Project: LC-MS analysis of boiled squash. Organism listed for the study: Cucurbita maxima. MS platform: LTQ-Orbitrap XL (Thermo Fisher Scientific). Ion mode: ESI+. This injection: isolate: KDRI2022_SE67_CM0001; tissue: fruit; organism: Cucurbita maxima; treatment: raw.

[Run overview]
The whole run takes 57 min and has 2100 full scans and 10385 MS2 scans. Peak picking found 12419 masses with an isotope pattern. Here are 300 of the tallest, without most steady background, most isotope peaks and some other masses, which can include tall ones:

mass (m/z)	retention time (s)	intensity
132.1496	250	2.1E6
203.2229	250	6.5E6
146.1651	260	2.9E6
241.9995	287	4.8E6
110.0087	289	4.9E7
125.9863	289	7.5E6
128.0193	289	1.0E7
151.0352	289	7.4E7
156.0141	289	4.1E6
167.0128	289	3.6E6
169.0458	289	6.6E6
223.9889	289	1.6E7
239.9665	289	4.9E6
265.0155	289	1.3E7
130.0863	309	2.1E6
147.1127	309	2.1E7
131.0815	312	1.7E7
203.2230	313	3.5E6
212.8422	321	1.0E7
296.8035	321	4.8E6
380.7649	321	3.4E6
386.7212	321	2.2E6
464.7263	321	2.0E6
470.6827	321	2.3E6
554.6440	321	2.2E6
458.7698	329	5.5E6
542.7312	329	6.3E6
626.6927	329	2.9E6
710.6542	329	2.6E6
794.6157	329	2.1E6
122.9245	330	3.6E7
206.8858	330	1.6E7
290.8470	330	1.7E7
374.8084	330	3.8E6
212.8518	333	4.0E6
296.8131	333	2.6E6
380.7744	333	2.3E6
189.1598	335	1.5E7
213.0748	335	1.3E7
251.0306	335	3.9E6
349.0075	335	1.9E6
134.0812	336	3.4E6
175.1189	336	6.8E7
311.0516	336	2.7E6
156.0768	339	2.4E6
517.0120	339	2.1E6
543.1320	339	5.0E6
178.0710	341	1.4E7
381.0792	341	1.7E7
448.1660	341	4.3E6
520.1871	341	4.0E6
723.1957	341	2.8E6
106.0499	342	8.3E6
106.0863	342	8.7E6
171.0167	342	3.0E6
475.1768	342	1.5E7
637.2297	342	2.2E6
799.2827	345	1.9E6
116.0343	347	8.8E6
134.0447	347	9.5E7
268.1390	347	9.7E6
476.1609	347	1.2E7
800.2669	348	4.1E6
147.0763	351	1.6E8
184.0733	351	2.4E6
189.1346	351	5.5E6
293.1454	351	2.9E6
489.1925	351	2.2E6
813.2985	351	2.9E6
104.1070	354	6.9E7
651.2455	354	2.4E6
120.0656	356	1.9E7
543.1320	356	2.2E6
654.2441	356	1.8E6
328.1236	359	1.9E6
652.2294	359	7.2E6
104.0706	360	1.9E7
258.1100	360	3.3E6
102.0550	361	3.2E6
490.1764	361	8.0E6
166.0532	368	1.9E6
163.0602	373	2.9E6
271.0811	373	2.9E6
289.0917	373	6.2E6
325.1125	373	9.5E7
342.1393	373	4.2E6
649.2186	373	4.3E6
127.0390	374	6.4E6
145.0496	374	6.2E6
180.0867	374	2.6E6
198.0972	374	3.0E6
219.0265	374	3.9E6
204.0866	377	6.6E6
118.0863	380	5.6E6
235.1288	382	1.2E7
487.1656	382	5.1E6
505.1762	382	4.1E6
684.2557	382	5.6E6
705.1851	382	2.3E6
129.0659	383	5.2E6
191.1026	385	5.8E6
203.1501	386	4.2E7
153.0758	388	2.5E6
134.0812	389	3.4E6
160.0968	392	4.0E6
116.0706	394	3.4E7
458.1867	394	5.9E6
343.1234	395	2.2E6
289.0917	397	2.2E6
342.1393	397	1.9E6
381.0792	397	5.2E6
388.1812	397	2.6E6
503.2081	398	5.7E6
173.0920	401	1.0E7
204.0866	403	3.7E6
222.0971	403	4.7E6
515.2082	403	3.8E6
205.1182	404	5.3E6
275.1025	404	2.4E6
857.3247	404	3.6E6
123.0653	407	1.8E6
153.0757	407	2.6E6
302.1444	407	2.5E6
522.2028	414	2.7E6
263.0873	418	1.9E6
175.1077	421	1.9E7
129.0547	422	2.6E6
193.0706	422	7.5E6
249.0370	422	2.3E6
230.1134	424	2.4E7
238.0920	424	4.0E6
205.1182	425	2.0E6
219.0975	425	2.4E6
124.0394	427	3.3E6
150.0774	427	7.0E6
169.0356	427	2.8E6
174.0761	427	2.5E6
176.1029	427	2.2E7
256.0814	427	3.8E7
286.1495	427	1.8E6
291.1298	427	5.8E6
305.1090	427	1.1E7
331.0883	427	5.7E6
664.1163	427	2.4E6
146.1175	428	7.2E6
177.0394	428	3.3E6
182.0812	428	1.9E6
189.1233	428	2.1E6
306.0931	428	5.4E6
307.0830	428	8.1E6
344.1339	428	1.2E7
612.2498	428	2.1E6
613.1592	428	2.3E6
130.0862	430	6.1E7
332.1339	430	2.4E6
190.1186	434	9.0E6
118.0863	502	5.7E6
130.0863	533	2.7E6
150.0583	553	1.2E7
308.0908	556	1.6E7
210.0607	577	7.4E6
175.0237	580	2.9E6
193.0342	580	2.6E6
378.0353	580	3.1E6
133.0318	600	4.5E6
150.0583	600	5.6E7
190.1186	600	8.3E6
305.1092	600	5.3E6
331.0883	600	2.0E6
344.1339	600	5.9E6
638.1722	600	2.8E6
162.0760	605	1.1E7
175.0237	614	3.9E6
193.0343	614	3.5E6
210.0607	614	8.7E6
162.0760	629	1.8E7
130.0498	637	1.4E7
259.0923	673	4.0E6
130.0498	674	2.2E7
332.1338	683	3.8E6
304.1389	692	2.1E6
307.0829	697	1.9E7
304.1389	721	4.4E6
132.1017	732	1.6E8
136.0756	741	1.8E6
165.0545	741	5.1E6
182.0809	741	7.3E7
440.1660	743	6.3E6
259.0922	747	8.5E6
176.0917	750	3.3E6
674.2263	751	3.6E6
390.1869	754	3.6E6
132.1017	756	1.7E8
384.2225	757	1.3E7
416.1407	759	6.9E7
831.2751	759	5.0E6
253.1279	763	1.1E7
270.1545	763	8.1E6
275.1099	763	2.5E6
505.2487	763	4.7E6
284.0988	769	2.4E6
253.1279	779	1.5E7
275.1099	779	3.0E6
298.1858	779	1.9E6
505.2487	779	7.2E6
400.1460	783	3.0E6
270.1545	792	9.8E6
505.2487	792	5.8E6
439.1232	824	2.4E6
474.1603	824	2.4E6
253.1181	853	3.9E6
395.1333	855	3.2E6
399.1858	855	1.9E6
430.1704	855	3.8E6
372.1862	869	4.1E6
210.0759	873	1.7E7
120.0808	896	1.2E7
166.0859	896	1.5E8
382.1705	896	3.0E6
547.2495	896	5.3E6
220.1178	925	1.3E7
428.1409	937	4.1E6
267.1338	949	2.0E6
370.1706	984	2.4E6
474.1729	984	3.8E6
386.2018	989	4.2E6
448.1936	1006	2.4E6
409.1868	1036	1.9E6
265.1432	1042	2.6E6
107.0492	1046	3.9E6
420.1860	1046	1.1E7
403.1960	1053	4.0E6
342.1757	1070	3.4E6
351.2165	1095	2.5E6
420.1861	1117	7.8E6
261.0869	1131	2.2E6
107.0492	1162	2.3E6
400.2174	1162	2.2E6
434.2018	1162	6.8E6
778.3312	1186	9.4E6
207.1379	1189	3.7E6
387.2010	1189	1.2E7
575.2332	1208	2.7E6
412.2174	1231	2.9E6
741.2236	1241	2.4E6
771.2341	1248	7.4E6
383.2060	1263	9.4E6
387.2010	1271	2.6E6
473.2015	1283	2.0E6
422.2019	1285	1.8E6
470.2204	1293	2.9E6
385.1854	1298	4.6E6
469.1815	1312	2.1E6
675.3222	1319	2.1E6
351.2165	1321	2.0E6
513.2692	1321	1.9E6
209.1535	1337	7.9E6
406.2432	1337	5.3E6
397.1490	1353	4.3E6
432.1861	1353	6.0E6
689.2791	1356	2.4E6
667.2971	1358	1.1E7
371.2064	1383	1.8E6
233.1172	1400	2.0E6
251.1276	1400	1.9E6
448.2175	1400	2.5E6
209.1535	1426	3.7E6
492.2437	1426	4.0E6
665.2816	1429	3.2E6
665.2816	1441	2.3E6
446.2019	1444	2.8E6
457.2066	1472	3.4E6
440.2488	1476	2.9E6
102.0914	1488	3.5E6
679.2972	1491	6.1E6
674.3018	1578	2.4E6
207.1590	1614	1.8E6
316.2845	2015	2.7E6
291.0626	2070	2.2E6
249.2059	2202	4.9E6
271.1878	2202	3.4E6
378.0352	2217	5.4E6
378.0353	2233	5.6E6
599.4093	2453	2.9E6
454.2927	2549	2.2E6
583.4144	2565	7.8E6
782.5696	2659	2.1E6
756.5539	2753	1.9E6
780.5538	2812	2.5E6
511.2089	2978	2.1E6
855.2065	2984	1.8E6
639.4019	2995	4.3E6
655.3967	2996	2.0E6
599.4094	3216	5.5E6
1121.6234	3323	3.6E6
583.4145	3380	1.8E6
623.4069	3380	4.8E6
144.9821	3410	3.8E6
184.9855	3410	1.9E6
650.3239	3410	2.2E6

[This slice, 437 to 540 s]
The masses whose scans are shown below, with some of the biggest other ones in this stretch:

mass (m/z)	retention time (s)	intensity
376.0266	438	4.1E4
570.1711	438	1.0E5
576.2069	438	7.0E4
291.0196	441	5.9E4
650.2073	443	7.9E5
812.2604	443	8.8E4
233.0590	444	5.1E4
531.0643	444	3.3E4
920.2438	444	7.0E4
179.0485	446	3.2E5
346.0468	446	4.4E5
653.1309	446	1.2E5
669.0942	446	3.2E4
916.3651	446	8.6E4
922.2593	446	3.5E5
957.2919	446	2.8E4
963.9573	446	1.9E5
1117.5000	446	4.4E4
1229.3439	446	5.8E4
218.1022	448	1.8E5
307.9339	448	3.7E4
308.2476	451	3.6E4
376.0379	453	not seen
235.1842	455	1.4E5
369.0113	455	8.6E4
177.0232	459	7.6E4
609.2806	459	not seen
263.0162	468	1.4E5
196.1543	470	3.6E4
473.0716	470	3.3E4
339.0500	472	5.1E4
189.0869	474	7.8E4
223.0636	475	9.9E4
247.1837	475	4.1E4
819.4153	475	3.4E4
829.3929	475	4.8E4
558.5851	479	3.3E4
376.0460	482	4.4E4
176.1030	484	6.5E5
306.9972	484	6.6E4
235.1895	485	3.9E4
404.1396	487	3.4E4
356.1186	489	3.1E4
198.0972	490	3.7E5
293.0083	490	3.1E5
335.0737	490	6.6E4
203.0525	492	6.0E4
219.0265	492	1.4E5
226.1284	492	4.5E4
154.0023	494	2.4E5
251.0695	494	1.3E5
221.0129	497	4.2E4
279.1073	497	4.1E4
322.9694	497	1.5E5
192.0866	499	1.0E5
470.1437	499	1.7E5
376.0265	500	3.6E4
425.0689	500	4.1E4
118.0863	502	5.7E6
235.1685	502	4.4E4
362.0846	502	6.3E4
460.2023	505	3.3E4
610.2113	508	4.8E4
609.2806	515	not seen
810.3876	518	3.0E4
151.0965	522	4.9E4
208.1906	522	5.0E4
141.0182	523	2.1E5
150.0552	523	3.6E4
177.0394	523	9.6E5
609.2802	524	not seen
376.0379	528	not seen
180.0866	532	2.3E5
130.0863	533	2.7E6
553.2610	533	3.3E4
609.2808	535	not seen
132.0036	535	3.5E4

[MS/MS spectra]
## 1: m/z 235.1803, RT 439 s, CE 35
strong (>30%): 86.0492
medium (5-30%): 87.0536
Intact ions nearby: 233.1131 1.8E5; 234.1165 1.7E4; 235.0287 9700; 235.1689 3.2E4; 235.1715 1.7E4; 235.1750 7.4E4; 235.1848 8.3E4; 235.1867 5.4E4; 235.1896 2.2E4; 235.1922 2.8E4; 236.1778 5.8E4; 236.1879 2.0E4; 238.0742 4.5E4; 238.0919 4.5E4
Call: Tentative composition C14H23N2O+. Much of the strong signal is not assigned to this ion.

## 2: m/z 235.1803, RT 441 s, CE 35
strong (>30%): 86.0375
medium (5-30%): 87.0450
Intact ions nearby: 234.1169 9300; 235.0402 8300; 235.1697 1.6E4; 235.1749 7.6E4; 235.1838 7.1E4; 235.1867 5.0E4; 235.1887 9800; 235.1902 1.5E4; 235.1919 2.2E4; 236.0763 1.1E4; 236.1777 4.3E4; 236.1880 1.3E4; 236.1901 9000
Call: Tentative composition C14H23N2O+. Much of the strong signal is not assigned to this ion.

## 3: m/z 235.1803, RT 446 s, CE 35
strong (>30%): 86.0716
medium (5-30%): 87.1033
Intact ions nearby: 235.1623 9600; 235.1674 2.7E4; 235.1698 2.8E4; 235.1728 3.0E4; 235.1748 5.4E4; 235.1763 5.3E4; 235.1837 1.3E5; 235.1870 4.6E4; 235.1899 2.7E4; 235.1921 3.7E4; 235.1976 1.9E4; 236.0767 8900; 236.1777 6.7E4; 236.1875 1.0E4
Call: Tentative composition C14H23N2O+. (p = 0.61)

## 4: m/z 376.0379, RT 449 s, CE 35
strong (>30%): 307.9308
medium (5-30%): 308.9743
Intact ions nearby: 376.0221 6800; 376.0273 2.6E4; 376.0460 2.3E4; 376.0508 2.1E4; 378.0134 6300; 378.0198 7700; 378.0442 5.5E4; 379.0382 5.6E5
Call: Tentative composition C15H17Cl3N3O2+. This scan alone may not settle the call. Much of the strong signal is not assigned to this ion.

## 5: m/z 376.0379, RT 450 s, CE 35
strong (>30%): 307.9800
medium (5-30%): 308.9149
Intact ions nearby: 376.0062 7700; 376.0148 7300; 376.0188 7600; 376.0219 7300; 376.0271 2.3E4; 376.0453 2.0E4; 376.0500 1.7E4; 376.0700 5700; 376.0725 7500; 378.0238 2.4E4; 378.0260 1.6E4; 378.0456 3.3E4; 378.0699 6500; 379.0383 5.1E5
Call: Tentative composition C15H17Cl3N3O2+. This scan alone may not settle the call.

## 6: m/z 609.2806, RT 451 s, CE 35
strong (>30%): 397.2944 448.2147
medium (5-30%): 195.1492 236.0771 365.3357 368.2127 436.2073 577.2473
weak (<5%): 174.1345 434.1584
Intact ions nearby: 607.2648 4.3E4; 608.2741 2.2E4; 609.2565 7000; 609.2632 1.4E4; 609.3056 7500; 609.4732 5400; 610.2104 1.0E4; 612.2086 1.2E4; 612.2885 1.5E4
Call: Tentatively Reserpine, COC(=O)C1C2CC3c4[nH]c5cc(OC)ccc5c4CCN3CC2CC(OC(=O)c2cc(OC)c(OC)c(OC)c2)C1OC (C33H40N2O9, [M+H]+). This scan alone may not settle the call. (p = 0.52).
Peaks:
195.1492 C11H19N2O+
236.0771 C8H14NO7+
Chance of each structure for C33H40N2O9 [M+H]+:
Reserpine, COC(=O)C1C2CC3c4[nH]c5cc(OC)ccc5c4CCN3CC2CC(OC(=O)c2cc(OC)c(OC)c(OC)c2)C1OC: 0.52
Methoserpidine, COC(=O)C1C2CC3c4[nH]c5ccc(OC)cc5c4CCN3CC2CC(OC(=O)c2cc(OC)c(OC)c(OC)c2)C1OC: 0.18
COC(=O)C1=C(OC)C(OC(=O)c2cc(OC)c(OC)c(OC)c2)CC2CN3CCC4c5ccc(OC)cc5NC4C3CC12: 0.03
not listed: 0.27

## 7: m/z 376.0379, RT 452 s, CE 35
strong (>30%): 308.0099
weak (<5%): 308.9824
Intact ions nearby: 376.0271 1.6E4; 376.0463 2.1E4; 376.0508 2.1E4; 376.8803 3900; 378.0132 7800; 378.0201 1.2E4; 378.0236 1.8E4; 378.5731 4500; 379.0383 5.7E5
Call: Tentatively Prochloraz, CCCN(CCOc1c(Cl)cc(Cl)cc1Cl)C(=O)n1ccnc1 (C15H16Cl3N3O2, [M+H]+). This scan alone may not settle the call. (p = 0.69).
Peaks:
308.0099 C11H13Cl3N3O+
Chance of each structure for C15H16Cl3N3O2 [M+H]+:
Prochloraz, CCCN(CCOc1c(Cl)cc(Cl)cc1Cl)C(=O)n1ccnc1: 0.69
not listed: 0.31

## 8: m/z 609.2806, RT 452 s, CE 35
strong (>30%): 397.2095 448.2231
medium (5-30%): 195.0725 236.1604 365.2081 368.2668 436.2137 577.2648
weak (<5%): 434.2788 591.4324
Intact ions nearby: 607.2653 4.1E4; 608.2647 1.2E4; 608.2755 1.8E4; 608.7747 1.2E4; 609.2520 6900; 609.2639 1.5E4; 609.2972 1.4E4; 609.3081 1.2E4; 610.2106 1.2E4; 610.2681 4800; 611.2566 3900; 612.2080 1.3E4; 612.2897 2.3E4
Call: [M+H]+ of C33H40N2O9; a weak lead is Reserpine, COC(=O)C1C2CC3c4[nH]c5cc(OC)ccc5c4CCN3CC2CC(OC(=O)c2cc(OC)c(OC)c(OC)c2)C1OC or something close to it. (p = 0.62). Class: Corynanthean-type alkaloids.
Peaks:
436.2137 C26H30NO5+
Chance of each structure for C33H40N2O9 [M+H]+:
Reserpine, COC(=O)C1C2CC3c4[nH]c5cc(OC)ccc5c4CCN3CC2CC(OC(=O)c2cc(OC)c(OC)c(OC)c2)C1OC: 0.44
Methoserpidine, COC(=O)C1C2CC3c4[nH]c5ccc(OC)cc5c4CCN3CC2CC(OC(=O)c2cc(OC)c(OC)c(OC)c2)C1OC: 0.08
not listed: 0.48

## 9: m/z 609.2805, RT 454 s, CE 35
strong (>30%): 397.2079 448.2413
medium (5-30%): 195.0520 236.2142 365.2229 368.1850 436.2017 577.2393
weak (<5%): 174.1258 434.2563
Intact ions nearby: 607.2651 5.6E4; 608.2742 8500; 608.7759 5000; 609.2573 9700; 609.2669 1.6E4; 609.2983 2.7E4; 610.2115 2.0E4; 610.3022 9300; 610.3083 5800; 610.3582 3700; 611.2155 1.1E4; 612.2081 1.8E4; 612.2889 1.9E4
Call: Tentatively Reserpine, COC(=O)C1C2CC3c4[nH]c5cc(OC)ccc5c4CCN3CC2CC(OC(=O)c2cc(OC)c(OC)c(OC)c2)C1OC (C33H40N2O9, [M+H]+). This scan alone may not settle the call. (p = 0.51).
Peaks:
368.1850 C22H26NO4+
Chance of each structure for C33H40N2O9 [M+H]+:
Reserpine, COC(=O)C1C2CC3c4[nH]c5cc(OC)ccc5c4CCN3CC2CC(OC(=O)c2cc(OC)c(OC)c(OC)c2)C1OC: 0.51
Methoserpidine, COC(=O)C1C2CC3c4[nH]c5ccc(OC)cc5c4CCN3CC2CC(OC(=O)c2cc(OC)c(OC)c(OC)c2)C1OC: 0.16
not listed: 0.33

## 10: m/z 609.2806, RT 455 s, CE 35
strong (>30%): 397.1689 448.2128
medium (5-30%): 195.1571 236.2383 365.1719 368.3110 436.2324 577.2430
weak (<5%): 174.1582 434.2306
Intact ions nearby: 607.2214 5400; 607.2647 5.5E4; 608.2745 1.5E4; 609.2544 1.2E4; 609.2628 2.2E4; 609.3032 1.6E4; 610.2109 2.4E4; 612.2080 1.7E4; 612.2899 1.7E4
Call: Tentative composition C33H41N2O9+. This scan alone may not settle the call. (p = 0.83).
Peaks:
236.2383 C16H30N+
436.2324 C23H34NO7+
448.2128 C27H30NO5+
Chance of each structure for C33H40N2O9 [M+H]+:
Reserpine, COC(=O)C1C2CC3c4[nH]c5cc(OC)ccc5c4CCN3CC2CC(OC(=O)c2cc(OC)c(OC)c(OC)c2)C1OC: 0.33
Methoserpidine, COC(=O)C1C2CC3c4[nH]c5ccc(OC)cc5c4CCN3CC2CC(OC(=O)c2cc(OC)c(OC)c(OC)c2)C1OC: 0.14
COC(=O)C1C2CC3c4[nH]c5cc(CO)ccc5c4CCN3CC2CC(OC(=O)c2cc(OC)c(OC)c(OC)c2)C1OC: 0.03
not listed: 0.50

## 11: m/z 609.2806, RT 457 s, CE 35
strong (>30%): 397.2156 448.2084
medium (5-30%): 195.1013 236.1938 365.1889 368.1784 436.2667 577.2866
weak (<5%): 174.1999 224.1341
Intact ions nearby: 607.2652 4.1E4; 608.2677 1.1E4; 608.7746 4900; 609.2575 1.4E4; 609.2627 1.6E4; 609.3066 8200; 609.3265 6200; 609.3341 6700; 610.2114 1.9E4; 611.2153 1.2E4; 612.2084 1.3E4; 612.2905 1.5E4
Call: Tentative composition C33H41N2O9+. (p = 0.67). Class: Corynanthean-type alkaloids.
Peaks:
195.1013 C11H15O3+

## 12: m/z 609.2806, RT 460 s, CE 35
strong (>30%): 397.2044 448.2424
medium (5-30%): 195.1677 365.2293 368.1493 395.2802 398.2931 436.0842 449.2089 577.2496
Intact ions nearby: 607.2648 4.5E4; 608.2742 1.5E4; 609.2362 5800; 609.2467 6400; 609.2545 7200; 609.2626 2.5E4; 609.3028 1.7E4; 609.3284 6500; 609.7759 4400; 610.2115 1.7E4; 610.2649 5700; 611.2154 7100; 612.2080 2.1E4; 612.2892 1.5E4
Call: Tentatively Reserpine, COC(=O)C1C2CC3c4[nH]c5cc(OC)ccc5c4CCN3CC2CC(OC(=O)c2cc(OC)c(OC)c(OC)c2)C1OC (C33H40N2O9, [M+H]+).

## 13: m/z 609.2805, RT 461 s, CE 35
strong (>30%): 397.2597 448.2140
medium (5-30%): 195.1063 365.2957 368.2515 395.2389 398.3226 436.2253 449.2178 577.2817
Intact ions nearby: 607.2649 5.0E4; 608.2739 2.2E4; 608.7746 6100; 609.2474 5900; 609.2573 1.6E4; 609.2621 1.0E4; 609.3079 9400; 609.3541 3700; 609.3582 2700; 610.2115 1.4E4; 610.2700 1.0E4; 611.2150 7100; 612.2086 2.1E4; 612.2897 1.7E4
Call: Tentative composition C33H41N2O9+. This scan alone may not settle the call.

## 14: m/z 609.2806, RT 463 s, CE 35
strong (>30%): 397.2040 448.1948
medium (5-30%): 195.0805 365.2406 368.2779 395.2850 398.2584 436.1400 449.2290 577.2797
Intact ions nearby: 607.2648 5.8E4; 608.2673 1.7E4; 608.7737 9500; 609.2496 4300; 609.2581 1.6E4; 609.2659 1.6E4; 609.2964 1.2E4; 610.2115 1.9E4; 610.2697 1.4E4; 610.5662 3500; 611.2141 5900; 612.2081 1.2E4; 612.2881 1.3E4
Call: Tentatively Reserpine, COC(=O)C1C2CC3c4[nH]c5cc(OC)ccc5c4CCN3CC2CC(OC(=O)c2cc(OC)c(OC)c(OC)c2)C1OC (C33H40N2O9, [M+H]+). (p = 0.62).
Peaks:
195.0805 C14H11O+
436.1400 C24H22NO7+
Chance of each structure for C33H40N2O9 [M+H]+:
Reserpine, COC(=O)C1C2CC3c4[nH]c5cc(OC)ccc5c4CCN3CC2CC(OC(=O)c2cc(OC)c(OC)c(OC)c2)C1OC: 0.62
Methoserpidine, COC(=O)C1C2CC3c4[nH]c5ccc(OC)cc5c4CCN3CC2CC(OC(=O)c2cc(OC)c(OC)c(OC)c2)C1OC: 0.03
not listed: 0.35

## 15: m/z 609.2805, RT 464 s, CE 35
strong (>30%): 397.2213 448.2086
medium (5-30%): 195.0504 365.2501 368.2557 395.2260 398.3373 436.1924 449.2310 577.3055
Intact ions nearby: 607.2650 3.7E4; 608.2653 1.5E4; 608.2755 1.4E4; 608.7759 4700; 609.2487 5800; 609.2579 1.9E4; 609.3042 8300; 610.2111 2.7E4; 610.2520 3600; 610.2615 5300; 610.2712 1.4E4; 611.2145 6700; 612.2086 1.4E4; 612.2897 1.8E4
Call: Tentatively Reserpine, COC(=O)C1C2CC3c4[nH]c5cc(OC)ccc5c4CCN3CC2CC(OC(=O)c2cc(OC)c(OC)c(OC)c2)C1OC (C33H40N2O9, [M+H]+). This scan alone may not settle the call. (p = 0.51).
Peaks:
195.0504 C6H11O7+
436.1924 C22H30NO8+
Chance of each structure for C33H40N2O9 [M+H]+:
Reserpine, COC(=O)C1C2CC3c4[nH]c5cc(OC)ccc5c4CCN3CC2CC(OC(=O)c2cc(OC)c(OC)c(OC)c2)C1OC: 0.51
Methoserpidine, COC(=O)C1C2CC3c4[nH]c5ccc(OC)cc5c4CCN3CC2CC(OC(=O)c2cc(OC)c(OC)c(OC)c2)C1OC: 0.20
not listed: 0.29

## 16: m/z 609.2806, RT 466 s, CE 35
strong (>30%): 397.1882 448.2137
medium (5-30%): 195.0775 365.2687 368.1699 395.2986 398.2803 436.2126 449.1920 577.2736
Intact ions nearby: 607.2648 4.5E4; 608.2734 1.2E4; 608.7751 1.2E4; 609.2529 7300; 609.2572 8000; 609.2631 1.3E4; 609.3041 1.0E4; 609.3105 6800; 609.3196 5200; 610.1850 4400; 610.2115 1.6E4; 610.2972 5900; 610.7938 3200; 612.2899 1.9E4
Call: Tentatively Reserpine, COC(=O)C1C2CC3c4[nH]c5cc(OC)ccc5c4CCN3CC2CC(OC(=O)c2cc(OC)c(OC)c(OC)c2)C1OC (C33H40N2O9, [M+H]+). This scan alone may not settle the call. (p = 0.52).
Peaks:
195.0775 C9H11N2O3+
368.1699 C18H26NO7+
436.2126 C26H30NO5+
448.2137 C27H30NO5+
Chance of each structure for C33H40N2O9 [M+H]+:
Reserpine, COC(=O)C1C2CC3c4[nH]c5cc(OC)ccc5c4CCN3CC2CC(OC(=O)c2cc(OC)c(OC)c(OC)c2)C1OC: 0.52
Methoserpidine, COC(=O)C1C2CC3c4[nH]c5ccc(OC)cc5c4CCN3CC2CC(OC(=O)c2cc(OC)c(OC)c(OC)c2)C1OC: 0.20
not listed: 0.28

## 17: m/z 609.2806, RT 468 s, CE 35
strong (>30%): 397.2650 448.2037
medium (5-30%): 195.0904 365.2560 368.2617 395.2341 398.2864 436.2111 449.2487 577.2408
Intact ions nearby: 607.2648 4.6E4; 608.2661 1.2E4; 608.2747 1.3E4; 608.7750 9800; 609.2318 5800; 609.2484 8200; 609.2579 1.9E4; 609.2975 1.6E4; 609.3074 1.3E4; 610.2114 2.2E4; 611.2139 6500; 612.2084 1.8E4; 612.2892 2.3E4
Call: Tentatively Reserpine, COC(=O)C1C2CC3c4[nH]c5cc(OC)ccc5c4CCN3CC2CC(OC(=O)c2cc(OC)c(OC)c(OC)c2)C1OC (C33H40N2O9, [M+H]+). (p = 0.62).
Peaks:
195.0904 C13H11N2+
397.2650 C28H33N2+
398.2864 C29H36N+
436.2111 C26H30NO5+
Chance of each structure for C33H40N2O9 [M+H]+:
Reserpine, COC(=O)C1C2CC3c4[nH]c5cc(OC)ccc5c4CCN3CC2CC(OC(=O)c2cc(OC)c(OC)c(OC)c2)C1OC: 0.62
not listed: 0.38

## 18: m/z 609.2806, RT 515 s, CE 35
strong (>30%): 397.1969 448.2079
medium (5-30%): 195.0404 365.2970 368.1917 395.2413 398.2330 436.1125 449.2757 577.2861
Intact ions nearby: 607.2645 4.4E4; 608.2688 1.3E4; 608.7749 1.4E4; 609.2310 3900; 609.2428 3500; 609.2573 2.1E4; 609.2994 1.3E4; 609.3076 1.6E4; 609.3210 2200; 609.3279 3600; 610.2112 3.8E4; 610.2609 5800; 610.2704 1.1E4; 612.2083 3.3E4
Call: Tentatively Reserpine, COC(=O)C1C2CC3c4[nH]c5cc(OC)ccc5c4CCN3CC2CC(OC(=O)c2cc(OC)c(OC)c(OC)c2)C1OC (C33H40N2O9, [M+H]+). This scan alone may not settle the call. (p = 0.53).
Peaks:
195.0404 C8H7N2O4+
365.2970 C25H37N2+
368.1917 C15H30NO9+
398.2330 C24H32NO4+
Chance of each structure for C33H40N2O9 [M+H]+:
Reserpine, COC(=O)C1C2CC3c4[nH]c5cc(OC)ccc5c4CCN3CC2CC(OC(=O)c2cc(OC)c(OC)c(OC)c2)C1OC: 0.53
Methoserpidine, COC(=O)C1C2CC3c4[nH]c5ccc(OC)cc5c4CCN3CC2CC(OC(=O)c2cc(OC)c(OC)c(OC)c2)C1OC: 0.18
not listed: 0.29

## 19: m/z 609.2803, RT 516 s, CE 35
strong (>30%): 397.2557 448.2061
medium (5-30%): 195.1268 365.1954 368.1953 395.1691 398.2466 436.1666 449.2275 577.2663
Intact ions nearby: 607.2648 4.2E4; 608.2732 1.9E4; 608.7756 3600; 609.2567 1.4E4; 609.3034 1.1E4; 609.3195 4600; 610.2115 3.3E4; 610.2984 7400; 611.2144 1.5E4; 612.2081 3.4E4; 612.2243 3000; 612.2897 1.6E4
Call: Tentative composition C33H41N2O9+. This scan alone may not settle the call. (p = 0.88).
Peaks:
395.1691 C20H27O8+
398.2466 C28H32NO+
449.2275 C23H33N2O7+

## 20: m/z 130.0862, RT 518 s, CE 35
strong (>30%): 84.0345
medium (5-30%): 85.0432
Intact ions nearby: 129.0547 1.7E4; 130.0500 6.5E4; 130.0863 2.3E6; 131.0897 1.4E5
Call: Composition C6H12NO2+; not identified further. This scan alone may not settle the call. Much of the strong signal is not assigned to this ion.

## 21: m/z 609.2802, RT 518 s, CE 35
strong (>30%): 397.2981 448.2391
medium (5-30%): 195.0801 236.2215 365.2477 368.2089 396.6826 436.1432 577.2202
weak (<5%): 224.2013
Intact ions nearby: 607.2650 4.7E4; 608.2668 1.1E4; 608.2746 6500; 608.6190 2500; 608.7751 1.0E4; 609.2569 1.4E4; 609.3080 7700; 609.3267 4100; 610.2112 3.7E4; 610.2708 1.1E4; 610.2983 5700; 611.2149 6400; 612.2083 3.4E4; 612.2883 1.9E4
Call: Tentatively Reserpine, COC(=O)C1C2CC3c4[nH]c5cc(OC)ccc5c4CCN3CC2CC(OC(=O)c2cc(OC)c(OC)c(OC)c2)C1OC (C33H40N2O9, [M+H]+). This scan alone may not settle the call. (p = 0.50).
Peaks:
195.0801 C14H11O+
365.2477 C25H33O2+
368.2089 C19H30NO6+
436.1432 C24H22NO7+
Chance of each structure for C33H40N2O9 [M+H]+:
Reserpine, COC(=O)C1C2CC3c4[nH]c5cc(OC)ccc5c4CCN3CC2CC(OC(=O)c2cc(OC)c(OC)c(OC)c2)C1OC: 0.50
Methoserpidine, COC(=O)C1C2CC3c4[nH]c5ccc(OC)cc5c4CCN3CC2CC(OC(=O)c2cc(OC)c(OC)c(OC)c2)C1OC: 0.22
COc1ccc2c3c([nH]c2c1)C1CC2C(CC(OC(=O)c4cc(OC)c(OC)c(OC)c4)C(OC)C2OC(C)=O)CN1CC3: 0.05
not listed: 0.23

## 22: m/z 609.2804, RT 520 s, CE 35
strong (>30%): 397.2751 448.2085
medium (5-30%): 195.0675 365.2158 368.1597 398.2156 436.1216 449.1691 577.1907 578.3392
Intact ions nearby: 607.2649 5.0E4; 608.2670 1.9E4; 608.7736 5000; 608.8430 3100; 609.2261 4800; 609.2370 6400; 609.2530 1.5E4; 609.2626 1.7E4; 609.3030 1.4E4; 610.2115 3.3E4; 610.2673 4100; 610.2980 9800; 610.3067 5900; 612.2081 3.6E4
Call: C33H41N2O9+; most likely C33H40N2O9 as [M+H]+. No structure assigned. This scan alone may not settle the call. (p = 0.70).
Peaks:
365.2158 C17H33O8+
397.2751 C26H37O3+
398.2156 C20H32NO7+
449.1691 C25H25N2O6+
Chance of each structure for C33H40N2O9 [M+H]+:
Reserpine, COC(=O)C1C2CC3c4[nH]c5cc(OC)ccc5c4CCN3CC2CC(OC(=O)c2cc(OC)c(OC)c(OC)c2)C1OC: 0.20
Methoserpidine, COC(=O)C1C2CC3c4[nH]c5ccc(OC)cc5c4CCN3CC2CC(OC(=O)c2cc(OC)c(OC)c(OC)c2)C1OC: 0.16
COC(=O)C1=C(OC)C(OC(=O)c2cc(OC)c(OC)c(OC)c2)CC2CN3CCC4c5ccc(OC)cc5NC4C3CC12: 0.04
not listed: 0.60

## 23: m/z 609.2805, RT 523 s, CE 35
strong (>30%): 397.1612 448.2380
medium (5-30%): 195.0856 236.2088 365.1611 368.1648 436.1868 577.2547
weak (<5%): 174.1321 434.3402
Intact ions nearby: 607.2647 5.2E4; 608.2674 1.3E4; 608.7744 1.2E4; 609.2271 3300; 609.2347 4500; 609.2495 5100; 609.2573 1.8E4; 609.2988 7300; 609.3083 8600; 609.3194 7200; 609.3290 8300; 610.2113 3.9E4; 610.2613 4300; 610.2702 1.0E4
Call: Tentatively Reserpine, COC(=O)C1C2CC3c4[nH]c5cc(OC)ccc5c4CCN3CC2CC(OC(=O)c2cc(OC)c(OC)c(OC)c2)C1OC (C33H40N2O9, [M+H]+). This scan alone may not settle the call. (p = 0.51).
Peaks:
195.0856 C7H15O6+
365.1611 C19H25O7+
368.1648 C25H22NO2+
577.2547 C32H37N2O8+
Chance of each structure for C33H40N2O9 [M+H]+:
Reserpine, COC(=O)C1C2CC3c4[nH]c5cc(OC)ccc5c4CCN3CC2CC(OC(=O)c2cc(OC)c(OC)c(OC)c2)C1OC: 0.51
Methoserpidine, COC(=O)C1C2CC3c4[nH]c5ccc(OC)cc5c4CCN3CC2CC(OC(=O)c2cc(OC)c(OC)c(OC)c2)C1OC: 0.19
COc1ccc2c3c([nH]c2c1)C1CC2C(CC(OC(=O)c4cc(OC)c(OC)c(OC)c4)C(OC)C2OC(C)=O)CN1CC3: 0.03
not listed: 0.27

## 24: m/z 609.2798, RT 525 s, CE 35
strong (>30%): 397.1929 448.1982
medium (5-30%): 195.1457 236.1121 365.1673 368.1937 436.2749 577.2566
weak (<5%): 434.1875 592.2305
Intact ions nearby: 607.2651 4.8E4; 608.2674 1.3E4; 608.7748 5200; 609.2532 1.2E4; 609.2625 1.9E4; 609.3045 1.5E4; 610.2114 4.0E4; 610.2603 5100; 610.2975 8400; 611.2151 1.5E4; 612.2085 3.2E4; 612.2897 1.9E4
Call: Tentatively Reserpine, COC(=O)C1C2CC3c4[nH]c5cc(OC)ccc5c4CCN3CC2CC(OC(=O)c2cc(OC)c(OC)c(OC)c2)C1OC (C33H40N2O9, [M+H]+). (p = 0.62).
Peaks:
236.1121 C9H18NO6+
368.1937 C15H30NO9+
448.1982 C23H30NO8+
577.2566 C32H37N2O8+
Chance of each structure for C33H40N2O9 [M+H]+:
Reserpine, COC(=O)C1C2CC3c4[nH]c5cc(OC)ccc5c4CCN3CC2CC(OC(=O)c2cc(OC)c(OC)c(OC)c2)C1OC: 0.62
Methoserpidine, COC(=O)C1C2CC3c4[nH]c5ccc(OC)cc5c4CCN3CC2CC(OC(=O)c2cc(OC)c(OC)c(OC)c2)C1OC: 0.15
not listed: 0.23

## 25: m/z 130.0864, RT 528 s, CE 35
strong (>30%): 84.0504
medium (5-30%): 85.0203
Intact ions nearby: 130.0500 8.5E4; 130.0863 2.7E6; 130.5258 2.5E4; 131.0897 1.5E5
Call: Composition C6H12NO2+; not identified further. Much of the strong signal is not assigned to this ion.

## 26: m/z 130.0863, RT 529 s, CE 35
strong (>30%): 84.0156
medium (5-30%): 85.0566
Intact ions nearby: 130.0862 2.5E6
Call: Tentative composition C6H12NO2+. Much of the strong signal is not assigned to this ion.

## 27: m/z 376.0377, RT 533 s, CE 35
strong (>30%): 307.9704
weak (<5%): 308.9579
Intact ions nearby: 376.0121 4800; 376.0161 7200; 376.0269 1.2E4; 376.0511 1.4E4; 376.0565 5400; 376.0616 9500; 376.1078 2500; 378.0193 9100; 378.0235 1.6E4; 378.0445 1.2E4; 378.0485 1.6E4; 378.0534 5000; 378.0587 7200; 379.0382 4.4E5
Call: Composition C15H17Cl3N3O2+; not identified further. This scan alone may not settle the call. Much of the strong signal is not assigned to this ion.

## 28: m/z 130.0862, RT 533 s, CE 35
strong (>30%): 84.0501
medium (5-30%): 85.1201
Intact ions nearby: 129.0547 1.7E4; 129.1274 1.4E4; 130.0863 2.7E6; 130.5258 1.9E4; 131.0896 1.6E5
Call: Tentative composition C6H12NO2+. Much of the strong signal is not assigned to this ion.

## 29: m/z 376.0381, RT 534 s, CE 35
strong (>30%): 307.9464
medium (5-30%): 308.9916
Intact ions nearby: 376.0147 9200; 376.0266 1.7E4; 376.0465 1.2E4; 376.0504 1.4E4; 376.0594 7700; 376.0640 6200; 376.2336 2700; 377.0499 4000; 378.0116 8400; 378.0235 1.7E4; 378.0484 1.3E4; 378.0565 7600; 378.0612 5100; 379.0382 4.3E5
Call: Composition C15H17Cl3N3O2+; not identified further. This scan alone may not settle the call. Much of the strong signal is not assigned to this ion.

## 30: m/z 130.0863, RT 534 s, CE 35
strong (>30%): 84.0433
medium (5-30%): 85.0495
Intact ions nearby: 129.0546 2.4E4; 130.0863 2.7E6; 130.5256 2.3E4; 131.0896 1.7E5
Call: Composition C6H12NO2+; not identified further. (p = 0.91).
Peaks:
84.0433 C4H6NO+

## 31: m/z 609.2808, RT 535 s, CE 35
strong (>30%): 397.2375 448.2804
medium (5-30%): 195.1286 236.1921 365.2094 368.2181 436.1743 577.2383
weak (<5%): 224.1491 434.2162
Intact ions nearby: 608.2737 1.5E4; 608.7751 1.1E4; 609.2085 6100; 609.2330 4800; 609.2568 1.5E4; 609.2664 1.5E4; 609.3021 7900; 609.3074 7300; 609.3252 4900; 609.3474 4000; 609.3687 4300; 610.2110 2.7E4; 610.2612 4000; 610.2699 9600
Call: Tentatively Reserpine, COC(=O)C1C2CC3c4[nH]c5cc(OC)ccc5c4CCN3CC2CC(OC(=O)c2cc(OC)c(OC)c(OC)c2)C1OC (C33H40N2O9, [M+H]+). This scan alone may not settle the call. (p = 0.52).
Peaks:
397.2375 C25H33O4+
436.1743 C25H26NO6+
448.2804 C29H38NO3+
Chance of each structure for C33H40N2O9 [M+H]+:
Reserpine, COC(=O)C1C2CC3c4[nH]c5cc(OC)ccc5c4CCN3CC2CC(OC(=O)c2cc(OC)c(OC)c(OC)c2)C1OC: 0.52
Methoserpidine, COC(=O)C1C2CC3c4[nH]c5ccc(OC)cc5c4CCN3CC2CC(OC(=O)c2cc(OC)c(OC)c(OC)c2)C1OC: 0.19
COc1ccc2c3c([nH]c2c1)C1CC2C(CC(OC(=O)c4cc(OC)c(OC)c(OC)c4)C(OC)C2OC(C)=O)CN1CC3: 0.03
not listed: 0.26

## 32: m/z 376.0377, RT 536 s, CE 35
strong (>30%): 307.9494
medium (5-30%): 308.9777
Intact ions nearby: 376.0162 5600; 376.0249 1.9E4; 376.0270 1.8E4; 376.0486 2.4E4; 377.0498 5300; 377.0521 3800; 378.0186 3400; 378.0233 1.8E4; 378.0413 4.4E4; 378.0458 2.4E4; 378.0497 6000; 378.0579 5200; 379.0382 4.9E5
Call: Composition C15H17Cl3N3O2+; not identified further. This scan alone may not settle the call. Much of the strong signal is not assigned to this ion.

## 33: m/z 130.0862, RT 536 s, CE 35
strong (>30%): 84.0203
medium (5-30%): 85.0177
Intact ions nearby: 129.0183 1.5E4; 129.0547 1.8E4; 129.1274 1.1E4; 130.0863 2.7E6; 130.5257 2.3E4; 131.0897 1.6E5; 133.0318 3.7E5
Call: Composition C6H12NO2+; not identified further. (p = 1.00)

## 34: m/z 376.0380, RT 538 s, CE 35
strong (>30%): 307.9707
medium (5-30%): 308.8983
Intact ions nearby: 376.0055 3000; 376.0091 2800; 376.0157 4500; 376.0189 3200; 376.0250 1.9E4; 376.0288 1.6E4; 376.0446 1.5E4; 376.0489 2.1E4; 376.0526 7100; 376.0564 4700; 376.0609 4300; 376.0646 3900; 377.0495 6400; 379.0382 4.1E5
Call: Composition C15H17Cl3N3O2+; not identified further. This scan alone may not settle the call. Much of the strong signal is not assigned to this ion.

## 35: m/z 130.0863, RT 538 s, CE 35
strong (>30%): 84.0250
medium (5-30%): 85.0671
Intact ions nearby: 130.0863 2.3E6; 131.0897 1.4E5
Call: Tentative composition C6H12NO2+. Much of the strong signal is not assigned to this ion.

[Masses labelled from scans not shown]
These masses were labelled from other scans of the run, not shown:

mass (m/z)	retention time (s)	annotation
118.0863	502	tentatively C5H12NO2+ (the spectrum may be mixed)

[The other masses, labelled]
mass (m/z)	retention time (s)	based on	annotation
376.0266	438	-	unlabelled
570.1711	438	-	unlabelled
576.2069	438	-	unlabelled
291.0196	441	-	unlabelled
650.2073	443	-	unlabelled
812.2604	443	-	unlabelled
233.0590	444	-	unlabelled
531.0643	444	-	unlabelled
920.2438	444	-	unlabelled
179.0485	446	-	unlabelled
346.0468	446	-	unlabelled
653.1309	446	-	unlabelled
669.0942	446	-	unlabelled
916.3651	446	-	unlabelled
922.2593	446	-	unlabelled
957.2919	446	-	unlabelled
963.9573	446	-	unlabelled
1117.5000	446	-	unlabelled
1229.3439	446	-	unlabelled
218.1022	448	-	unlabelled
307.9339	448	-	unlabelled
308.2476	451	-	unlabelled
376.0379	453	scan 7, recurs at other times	tentatively Prochloraz, C15H16Cl3N3O2 [M+H]+ (not in the survey scan, so doubtful) (perhaps background, or a peak's tail)
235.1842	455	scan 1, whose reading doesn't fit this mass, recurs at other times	unlabelled (perhaps background, or a peak's tail)
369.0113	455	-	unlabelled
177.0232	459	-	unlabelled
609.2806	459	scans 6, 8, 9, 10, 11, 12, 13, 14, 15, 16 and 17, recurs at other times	tentatively Reserpine, C33H40N2O9 [M+H]+, often an added standard (not in the survey scan, so doubtful) (perhaps background, or a peak's tail)
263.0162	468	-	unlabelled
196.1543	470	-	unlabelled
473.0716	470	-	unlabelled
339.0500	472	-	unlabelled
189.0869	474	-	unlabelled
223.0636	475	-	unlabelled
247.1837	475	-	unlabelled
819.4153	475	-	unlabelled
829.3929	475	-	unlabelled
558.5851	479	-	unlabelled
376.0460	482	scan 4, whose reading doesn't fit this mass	unlabelled
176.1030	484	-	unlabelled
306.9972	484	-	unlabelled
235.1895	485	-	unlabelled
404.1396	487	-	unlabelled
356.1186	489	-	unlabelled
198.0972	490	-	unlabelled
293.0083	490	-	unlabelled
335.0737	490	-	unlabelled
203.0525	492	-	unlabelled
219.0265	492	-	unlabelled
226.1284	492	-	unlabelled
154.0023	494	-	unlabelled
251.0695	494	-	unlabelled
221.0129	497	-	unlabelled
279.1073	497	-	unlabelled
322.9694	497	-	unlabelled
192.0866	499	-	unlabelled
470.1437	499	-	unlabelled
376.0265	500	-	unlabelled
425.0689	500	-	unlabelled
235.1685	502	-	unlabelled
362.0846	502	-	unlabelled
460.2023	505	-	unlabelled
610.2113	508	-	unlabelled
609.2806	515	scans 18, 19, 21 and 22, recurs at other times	tentatively Reserpine, C33H40N2O9 [M+H]+, often an added standard (not in the survey scan, so doubtful) (perhaps background, or a peak's tail)
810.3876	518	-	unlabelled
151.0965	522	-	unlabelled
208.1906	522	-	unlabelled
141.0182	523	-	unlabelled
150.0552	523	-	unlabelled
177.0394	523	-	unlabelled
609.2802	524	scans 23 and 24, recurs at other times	tentatively Reserpine, C33H40N2O9 [M+H]+, often an added standard (not in the survey scan, so doubtful) (perhaps background, or a peak's tail)
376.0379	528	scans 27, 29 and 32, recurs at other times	probably C15H17Cl3N3O2+ (the spectrum may be mixed) (not in the survey scan, so doubtful) (perhaps background, or a peak's tail)
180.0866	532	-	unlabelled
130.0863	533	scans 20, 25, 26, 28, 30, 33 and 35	probably C6H12NO2+ (the spectrum may be mixed)
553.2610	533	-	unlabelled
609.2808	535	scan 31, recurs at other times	tentatively Reserpine, C33H40N2O9 [M+H]+, often an added standard (not in the survey scan, so doubtful) (perhaps background, or a peak's tail)
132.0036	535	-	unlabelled